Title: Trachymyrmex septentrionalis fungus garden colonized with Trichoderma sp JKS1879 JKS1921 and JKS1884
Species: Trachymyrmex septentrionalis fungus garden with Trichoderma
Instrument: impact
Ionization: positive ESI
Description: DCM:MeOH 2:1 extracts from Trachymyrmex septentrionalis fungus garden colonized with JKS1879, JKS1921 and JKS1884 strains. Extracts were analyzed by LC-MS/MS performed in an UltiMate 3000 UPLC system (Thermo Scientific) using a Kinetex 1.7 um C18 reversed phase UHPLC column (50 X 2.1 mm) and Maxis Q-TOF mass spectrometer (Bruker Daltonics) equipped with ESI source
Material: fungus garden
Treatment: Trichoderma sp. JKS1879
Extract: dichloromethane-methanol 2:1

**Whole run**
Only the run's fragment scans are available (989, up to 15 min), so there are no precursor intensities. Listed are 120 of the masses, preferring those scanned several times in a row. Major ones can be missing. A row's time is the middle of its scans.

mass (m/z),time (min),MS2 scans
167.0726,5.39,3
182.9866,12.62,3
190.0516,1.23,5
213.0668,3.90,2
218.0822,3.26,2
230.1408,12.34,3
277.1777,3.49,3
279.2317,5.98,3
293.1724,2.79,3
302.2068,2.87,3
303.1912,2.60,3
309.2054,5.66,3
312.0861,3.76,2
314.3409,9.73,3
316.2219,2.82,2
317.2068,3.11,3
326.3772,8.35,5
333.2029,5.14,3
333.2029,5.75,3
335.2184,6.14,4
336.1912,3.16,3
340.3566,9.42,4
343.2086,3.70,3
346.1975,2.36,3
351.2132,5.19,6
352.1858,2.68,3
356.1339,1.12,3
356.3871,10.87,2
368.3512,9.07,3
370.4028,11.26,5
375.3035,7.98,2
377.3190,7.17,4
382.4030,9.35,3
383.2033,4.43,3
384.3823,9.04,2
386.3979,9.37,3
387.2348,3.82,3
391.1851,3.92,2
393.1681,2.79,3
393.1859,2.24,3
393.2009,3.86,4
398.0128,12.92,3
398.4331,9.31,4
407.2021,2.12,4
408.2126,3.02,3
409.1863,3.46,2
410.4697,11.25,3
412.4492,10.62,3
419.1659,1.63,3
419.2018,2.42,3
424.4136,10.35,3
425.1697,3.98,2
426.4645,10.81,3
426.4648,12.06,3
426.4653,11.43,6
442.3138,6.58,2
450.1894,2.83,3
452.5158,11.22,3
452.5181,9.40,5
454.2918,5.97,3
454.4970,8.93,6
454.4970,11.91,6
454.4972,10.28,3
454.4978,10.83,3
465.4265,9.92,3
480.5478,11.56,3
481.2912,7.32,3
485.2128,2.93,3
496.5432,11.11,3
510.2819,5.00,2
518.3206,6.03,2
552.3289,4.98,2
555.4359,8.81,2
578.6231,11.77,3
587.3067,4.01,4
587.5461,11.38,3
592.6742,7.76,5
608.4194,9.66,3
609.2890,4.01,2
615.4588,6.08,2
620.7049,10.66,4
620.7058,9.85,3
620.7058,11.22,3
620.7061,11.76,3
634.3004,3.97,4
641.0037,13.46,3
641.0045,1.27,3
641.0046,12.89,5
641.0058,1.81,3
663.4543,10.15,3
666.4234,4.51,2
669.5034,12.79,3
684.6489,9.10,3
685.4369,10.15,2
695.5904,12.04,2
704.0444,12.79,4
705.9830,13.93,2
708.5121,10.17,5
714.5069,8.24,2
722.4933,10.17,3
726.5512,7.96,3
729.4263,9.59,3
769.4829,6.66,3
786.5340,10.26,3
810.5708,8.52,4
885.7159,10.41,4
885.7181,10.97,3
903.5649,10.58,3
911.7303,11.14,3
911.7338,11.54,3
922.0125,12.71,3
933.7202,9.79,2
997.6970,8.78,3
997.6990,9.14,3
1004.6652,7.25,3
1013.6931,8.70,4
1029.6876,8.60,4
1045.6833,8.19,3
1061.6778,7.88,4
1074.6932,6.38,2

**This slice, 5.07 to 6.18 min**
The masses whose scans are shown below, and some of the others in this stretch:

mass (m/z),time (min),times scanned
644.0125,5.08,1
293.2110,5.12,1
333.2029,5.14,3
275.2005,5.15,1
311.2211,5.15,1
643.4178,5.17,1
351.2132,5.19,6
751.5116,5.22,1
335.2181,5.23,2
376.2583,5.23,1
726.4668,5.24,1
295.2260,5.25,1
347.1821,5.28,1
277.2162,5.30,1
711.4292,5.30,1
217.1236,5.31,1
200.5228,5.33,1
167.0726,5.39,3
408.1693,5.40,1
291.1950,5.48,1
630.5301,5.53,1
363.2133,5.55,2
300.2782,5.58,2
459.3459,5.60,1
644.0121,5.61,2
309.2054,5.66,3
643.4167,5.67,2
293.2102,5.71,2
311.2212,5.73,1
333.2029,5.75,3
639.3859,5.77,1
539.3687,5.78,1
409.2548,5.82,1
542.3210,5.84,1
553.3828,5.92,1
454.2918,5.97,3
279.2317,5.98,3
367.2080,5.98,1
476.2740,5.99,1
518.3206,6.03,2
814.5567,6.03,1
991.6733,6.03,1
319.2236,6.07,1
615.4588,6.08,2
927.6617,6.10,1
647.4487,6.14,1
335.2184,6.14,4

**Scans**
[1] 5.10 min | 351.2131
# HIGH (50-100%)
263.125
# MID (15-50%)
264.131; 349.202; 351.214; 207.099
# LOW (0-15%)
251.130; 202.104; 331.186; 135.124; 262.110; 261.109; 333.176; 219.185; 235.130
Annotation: A weak lead: FA 18:2;O3, C18H32O5, [M+Na]+. This scan alone may not settle the call. Confidence 0.64.
Annotated peaks: 351.214 precursor; 263.125 C13H20NaO4+ (C5H12O lost); 207.099 C10H16NaO3+ (C8H16O2 lost)

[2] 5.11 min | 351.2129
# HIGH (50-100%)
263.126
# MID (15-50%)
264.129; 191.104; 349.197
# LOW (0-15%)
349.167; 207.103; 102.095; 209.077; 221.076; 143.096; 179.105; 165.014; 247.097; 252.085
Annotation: A weak lead: FA 18:2;O3, C18H32O5, [M+Na]+. This scan alone may not settle the call. Confidence 0.64.
Annotated peaks: 263.126 C13H20NaO4+ (C5H12O lost); 179.105 C9H16NaO2+ (C9H16O3 lost)

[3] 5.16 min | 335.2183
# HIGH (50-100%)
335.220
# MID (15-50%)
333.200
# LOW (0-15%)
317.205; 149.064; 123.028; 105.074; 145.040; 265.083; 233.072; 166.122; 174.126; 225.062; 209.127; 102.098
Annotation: Ion formula probably C18H32NaO4+. This scan alone may not settle the call.

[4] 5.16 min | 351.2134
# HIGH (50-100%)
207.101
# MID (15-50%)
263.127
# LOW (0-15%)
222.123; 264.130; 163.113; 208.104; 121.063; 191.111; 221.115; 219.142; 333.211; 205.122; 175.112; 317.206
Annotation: A weak lead: FA 18:2;O3, C18H32O5, [M+Na]+. This scan alone may not settle the call. Confidence 0.66.
Annotated peaks: 263.127 C13H20NaO4+ (C5H12O lost); 221.115 C11H18NaO3+ (C7H14O2 lost); 207.101 C10H16NaO3+ (C8H16O2 lost); 205.122 C11H18NaO2+ (C7H14O3 lost); 175.112 C12H15O+; 163.113 C11H15O+; 121.063 C6H10NaO+

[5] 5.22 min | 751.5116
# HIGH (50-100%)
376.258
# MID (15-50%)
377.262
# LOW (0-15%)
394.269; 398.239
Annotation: Tentatively CC(C)(C)C(=O)Nc1cc(NC(=O)C(C)(C)C)cc(NC(=O)C(C)(C)C)c1 (C21H33N3O3, [2M+H]+). Another ion of the same compound would help confirm this. Confidence 0.55.
Annotated peaks: 398.239 C25H28N5+; 394.269 C16H36N5O6+; 376.258 C16H34N5O5+

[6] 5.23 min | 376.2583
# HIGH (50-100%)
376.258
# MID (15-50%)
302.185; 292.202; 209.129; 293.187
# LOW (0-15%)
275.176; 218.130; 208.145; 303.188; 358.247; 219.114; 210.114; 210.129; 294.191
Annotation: Comes out with scan 5, and together they fit one molecule, C21H33N3O3, as [2M+H]+ there and [M+H]+ here. That would make the ion C21H34N3O3+.
Annotated peaks: 376.258 precursor; 293.187 C16H25N2O3+ (C5H9N lost); 292.202 C16H26N3O2+ (C5H8O lost); 275.176 C16H23N2O2+ (C5H11NO lost); 219.114 C12H15N2O2+ (C9H19NO lost); 218.130 C12H16N3O+ (C9H18O2 lost); 210.114 C11H16NO3+ (C10H18N2 lost); 209.129 C11H17N2O2+ (C10H17NO lost); 208.145 C11H18N3O+ (C10H16O2 lost)

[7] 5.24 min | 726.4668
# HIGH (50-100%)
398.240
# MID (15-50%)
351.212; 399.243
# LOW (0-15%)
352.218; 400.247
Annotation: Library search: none. Candidate ion formulas, none certain: C39H69NO9P+, score 0.09.

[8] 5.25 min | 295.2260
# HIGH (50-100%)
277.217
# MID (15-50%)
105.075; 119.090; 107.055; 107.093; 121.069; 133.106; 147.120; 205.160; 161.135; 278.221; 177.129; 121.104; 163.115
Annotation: Composition C18H31O3+; not identified further. Some main peaks are unassigned, so the spectrum may be mixed.

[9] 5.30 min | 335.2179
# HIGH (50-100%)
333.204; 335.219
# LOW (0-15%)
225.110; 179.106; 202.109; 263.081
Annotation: Ion formula probably C18H32NaO4+.

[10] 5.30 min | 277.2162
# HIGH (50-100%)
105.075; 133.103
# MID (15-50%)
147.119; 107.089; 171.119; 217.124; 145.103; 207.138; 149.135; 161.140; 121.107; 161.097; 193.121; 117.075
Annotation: Composition C18H29O2+; not identified further. Some main peaks are unassigned, so the spectrum may be mixed.

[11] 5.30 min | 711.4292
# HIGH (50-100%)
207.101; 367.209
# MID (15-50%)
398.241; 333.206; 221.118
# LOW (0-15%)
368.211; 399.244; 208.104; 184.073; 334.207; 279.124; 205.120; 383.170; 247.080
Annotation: Ion formula probably C36H64NaO12+. Confidence 0.63.
Annotated peaks: 279.124 C15H19O5+; 247.080 C8H16NaO7+; 207.101 C10H16NaO3+; 205.120 C11H18NaO2+

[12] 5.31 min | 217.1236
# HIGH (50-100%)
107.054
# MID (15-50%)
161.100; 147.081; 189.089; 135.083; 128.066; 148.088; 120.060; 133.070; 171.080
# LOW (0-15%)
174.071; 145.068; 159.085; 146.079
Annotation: Ion formula probably C14H17O2+. This scan alone may not settle the call. Some main peaks are unassigned, so the spectrum may be mixed.

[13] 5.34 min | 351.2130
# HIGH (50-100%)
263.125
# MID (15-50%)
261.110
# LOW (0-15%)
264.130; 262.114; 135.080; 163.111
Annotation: A weak lead: FA 18:2;O3, C18H32O5, [M+Na]+. This scan alone may not settle the call. Confidence 0.63.
Annotated peaks: 263.125 C13H20NaO4+ (C5H12O lost); 135.080 C9H11O+

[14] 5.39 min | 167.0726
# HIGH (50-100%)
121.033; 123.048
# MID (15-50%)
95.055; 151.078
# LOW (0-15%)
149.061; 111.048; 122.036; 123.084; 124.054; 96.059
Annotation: Ion formula probably C6H15O3S+. Another ion of the same compound would help confirm this. Confidence 0.84.
Annotated peaks: 123.048 C4H11O2S+ (C2H4O lost); 121.033 C4H9O2S+ (C2H6O lost)

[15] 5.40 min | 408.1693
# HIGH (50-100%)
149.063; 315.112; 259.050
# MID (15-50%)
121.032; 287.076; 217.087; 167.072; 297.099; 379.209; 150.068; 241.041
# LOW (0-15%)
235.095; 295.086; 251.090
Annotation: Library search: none. No formula scored well.

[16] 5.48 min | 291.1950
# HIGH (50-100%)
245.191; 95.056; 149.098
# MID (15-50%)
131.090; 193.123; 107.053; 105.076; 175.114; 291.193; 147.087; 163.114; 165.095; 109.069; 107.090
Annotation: Ion formula probably C18H27O3+. This scan alone may not settle the call. Some main peaks are unassigned, so the spectrum may be mixed.

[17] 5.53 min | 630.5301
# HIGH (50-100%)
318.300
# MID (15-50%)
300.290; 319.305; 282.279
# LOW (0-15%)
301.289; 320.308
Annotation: A weak lead: Cer 36:1;O6, C36H71NO7, [M+H]+. Confidence 0.80.
Annotated peaks: 318.300 C18H40NO3+; 301.289 C22H37+; 300.290 C18H38NO2+; 282.279 C18H36NO+

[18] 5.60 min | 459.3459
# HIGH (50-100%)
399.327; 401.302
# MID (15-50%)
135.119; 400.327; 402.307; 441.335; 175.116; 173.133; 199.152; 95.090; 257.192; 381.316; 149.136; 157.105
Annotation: Composition C29H47O4+; not identified further.

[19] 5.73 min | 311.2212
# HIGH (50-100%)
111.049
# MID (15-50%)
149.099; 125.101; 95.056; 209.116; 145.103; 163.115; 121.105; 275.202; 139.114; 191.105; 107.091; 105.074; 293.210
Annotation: Ion formula probably C18H31O4+. Some main peaks are unassigned, so the spectrum may be mixed.

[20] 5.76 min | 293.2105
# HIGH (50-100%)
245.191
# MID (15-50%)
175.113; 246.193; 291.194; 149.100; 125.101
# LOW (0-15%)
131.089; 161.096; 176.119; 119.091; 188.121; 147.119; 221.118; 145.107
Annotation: Ion formula probably C18H29O3+. Confidence 0.79.
Annotated peaks: 245.191 C17H25O+ (CH4O2 lost); 221.118 C13H17O3+ (C5H12 lost); 188.121 C13H16O+•; 175.113 C12H15O+ (C6H14O2 lost); 161.096 C11H13O+ (C7H16O2 lost)

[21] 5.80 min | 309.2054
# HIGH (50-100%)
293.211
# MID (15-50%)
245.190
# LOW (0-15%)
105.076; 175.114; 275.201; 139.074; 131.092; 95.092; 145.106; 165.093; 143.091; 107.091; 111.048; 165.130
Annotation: Ion formula probably C18H29O4+.

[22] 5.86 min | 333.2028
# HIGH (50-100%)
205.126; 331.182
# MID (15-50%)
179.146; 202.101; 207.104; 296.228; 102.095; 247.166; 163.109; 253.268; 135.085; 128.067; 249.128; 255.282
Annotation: Ion formula probably C18H30NaO4+. Some main peaks are unassigned, so the spectrum may be mixed.

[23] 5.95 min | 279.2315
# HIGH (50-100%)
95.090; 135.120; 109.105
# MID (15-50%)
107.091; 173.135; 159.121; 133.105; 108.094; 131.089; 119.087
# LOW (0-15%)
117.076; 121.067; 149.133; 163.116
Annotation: Ion formula probably C18H31O2+. This scan alone may not settle the call. Some main peaks are unassigned, so the spectrum may be mixed.

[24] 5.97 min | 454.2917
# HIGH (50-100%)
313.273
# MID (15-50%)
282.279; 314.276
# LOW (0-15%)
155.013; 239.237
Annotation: [M+H]+ of LPE 16:0, C21H44NO7P (rule-based lipid annotation). Branching and the place of the chain on the backbone are not determined.
Annotated peaks: 282.279 C18H36NO+ (C3H9O6P lost); 239.237 C16H31O+

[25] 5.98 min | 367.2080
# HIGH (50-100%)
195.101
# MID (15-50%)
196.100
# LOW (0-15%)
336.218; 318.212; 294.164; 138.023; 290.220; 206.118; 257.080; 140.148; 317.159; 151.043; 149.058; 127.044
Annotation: Ion formula probably C18H32NaO6+. This scan alone may not settle the call. Confidence 0.77.
Annotated peaks: 149.058 C7H10NaO2+

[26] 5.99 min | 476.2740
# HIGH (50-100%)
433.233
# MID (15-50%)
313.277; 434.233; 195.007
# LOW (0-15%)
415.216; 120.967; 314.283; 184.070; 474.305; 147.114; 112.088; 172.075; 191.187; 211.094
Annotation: Appears at about the same time as scan 24, and together they fit one molecule, C21H44NO7P, as [M+H]+ there and [M+Na]+ here. Probably LPE 16:0, C21H44NO7P, as [M+Na]+. Confidence 0.82.
Annotated peaks: 434.233 C18H38NNaO7P+ (C3H6 lost); 433.233 C19H39NaO7P+ (C2H5N lost); 313.277 C19H37O3+ (C2H7NNaO4P lost); 211.094 C9H16NaO4+

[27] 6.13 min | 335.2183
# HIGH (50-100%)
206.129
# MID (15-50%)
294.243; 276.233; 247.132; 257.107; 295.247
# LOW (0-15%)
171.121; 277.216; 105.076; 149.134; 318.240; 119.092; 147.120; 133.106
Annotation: Ion formula probably C18H32NaO4+. This scan alone may not settle the call. Some main peaks are unassigned, so the spectrum may be mixed.

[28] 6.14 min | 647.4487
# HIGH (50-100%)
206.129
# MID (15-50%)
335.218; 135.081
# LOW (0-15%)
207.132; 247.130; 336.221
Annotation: Ion formula probably C36H64NaO8+. Confidence 0.50.
Annotated peaks: 247.130 C13H20NaO3+; 135.081 C9H11O+

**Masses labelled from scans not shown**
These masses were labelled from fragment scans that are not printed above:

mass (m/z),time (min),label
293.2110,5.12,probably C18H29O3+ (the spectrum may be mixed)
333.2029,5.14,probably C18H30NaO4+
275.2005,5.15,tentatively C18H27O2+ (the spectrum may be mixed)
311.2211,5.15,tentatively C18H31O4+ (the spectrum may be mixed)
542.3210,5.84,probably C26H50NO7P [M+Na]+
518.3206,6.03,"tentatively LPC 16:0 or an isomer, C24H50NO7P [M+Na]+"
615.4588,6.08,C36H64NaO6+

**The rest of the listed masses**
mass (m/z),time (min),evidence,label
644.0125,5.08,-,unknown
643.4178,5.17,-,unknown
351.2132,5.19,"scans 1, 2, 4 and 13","tentatively FA 18:2;O3, C18H32O5 [M+Na]+"
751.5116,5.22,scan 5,"tentatively CC(C)(C)C(=O)Nc1cc(NC(=O)C(C)(C)C)cc(NC(=O)C(C)(C)C)c1, C21H33N3O3 [2M+H]+, usually a lab contaminant"
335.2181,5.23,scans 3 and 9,tentatively C18H32NaO4+
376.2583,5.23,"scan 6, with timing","probably [M+H]+ of the molecule that gives 751.5116 (C21H33N3O3), usually a lab contaminant"
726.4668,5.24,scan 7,unknown
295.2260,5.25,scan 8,probably C18H31O3+ (the spectrum may be mixed)
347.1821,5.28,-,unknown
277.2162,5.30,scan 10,probably C18H29O2+ (the spectrum may be mixed)
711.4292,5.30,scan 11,tentatively C36H64NaO12+
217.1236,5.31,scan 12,tentatively C14H17O2+ (the spectrum may be mixed)
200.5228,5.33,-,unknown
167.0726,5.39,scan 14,tentatively C6H15O3S+
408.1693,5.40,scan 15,unknown
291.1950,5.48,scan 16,tentatively C18H27O3+ (the spectrum may be mixed)
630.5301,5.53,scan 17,"tentatively Cer 36:1;O6, C36H71NO7 [M+H]+"
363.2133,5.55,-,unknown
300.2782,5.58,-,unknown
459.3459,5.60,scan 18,probably C29H47O4+
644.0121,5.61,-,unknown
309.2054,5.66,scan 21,tentatively C18H29O4+
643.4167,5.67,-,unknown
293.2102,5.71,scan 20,tentatively C18H29O3+
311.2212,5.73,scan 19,tentatively C18H31O4+ (the spectrum may be mixed)
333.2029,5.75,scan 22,tentatively C18H30NaO4+ (the spectrum may be mixed)
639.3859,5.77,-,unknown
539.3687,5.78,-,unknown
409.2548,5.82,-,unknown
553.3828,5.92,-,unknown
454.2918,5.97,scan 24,"LPE 16:0, C21H44NO7P [M+H]+"
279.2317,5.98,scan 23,tentatively C18H31O2+ (the spectrum may be mixed)
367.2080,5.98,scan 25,tentatively C18H32NaO6+
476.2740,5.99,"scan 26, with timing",probably [M+Na]+ of the molecule that gives 454.2918 (LPE 16:0)
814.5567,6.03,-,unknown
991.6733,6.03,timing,probably [2M+H]+ of the molecule that gives 518.3206 (tentatively LPC 16:0 or an isomer)
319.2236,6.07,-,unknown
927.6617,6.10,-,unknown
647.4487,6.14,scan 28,tentatively C36H64NaO8+
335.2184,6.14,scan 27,tentatively C18H32NaO4+ (the spectrum may be mixed)

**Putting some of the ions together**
- At 5.22 min, 2 masses probably come from one molecule, tentatively CC(C)(C)C(=O)Nc1cc(NC(=O)C(C)(C)C)cc(NC(=O)C(C)(C)C)c1 (C21H33N3O3), usually a lab contaminant: 751.5116 [2M+H]+ and 376.2583 [M+H]+.
- At 5.97 min, 2 masses probably come from one molecule, LPE 16:0 (C21H44NO7P): 454.2918 [M+H]+ and 476.2740 [M+Na]+.
- At 6.03 min, 2 masses probably come from one molecule, tentatively LPC 16:0 or an isomer (C24H50NO7P): 518.3206 [M+Na]+ and 991.6733 [2M+H]+.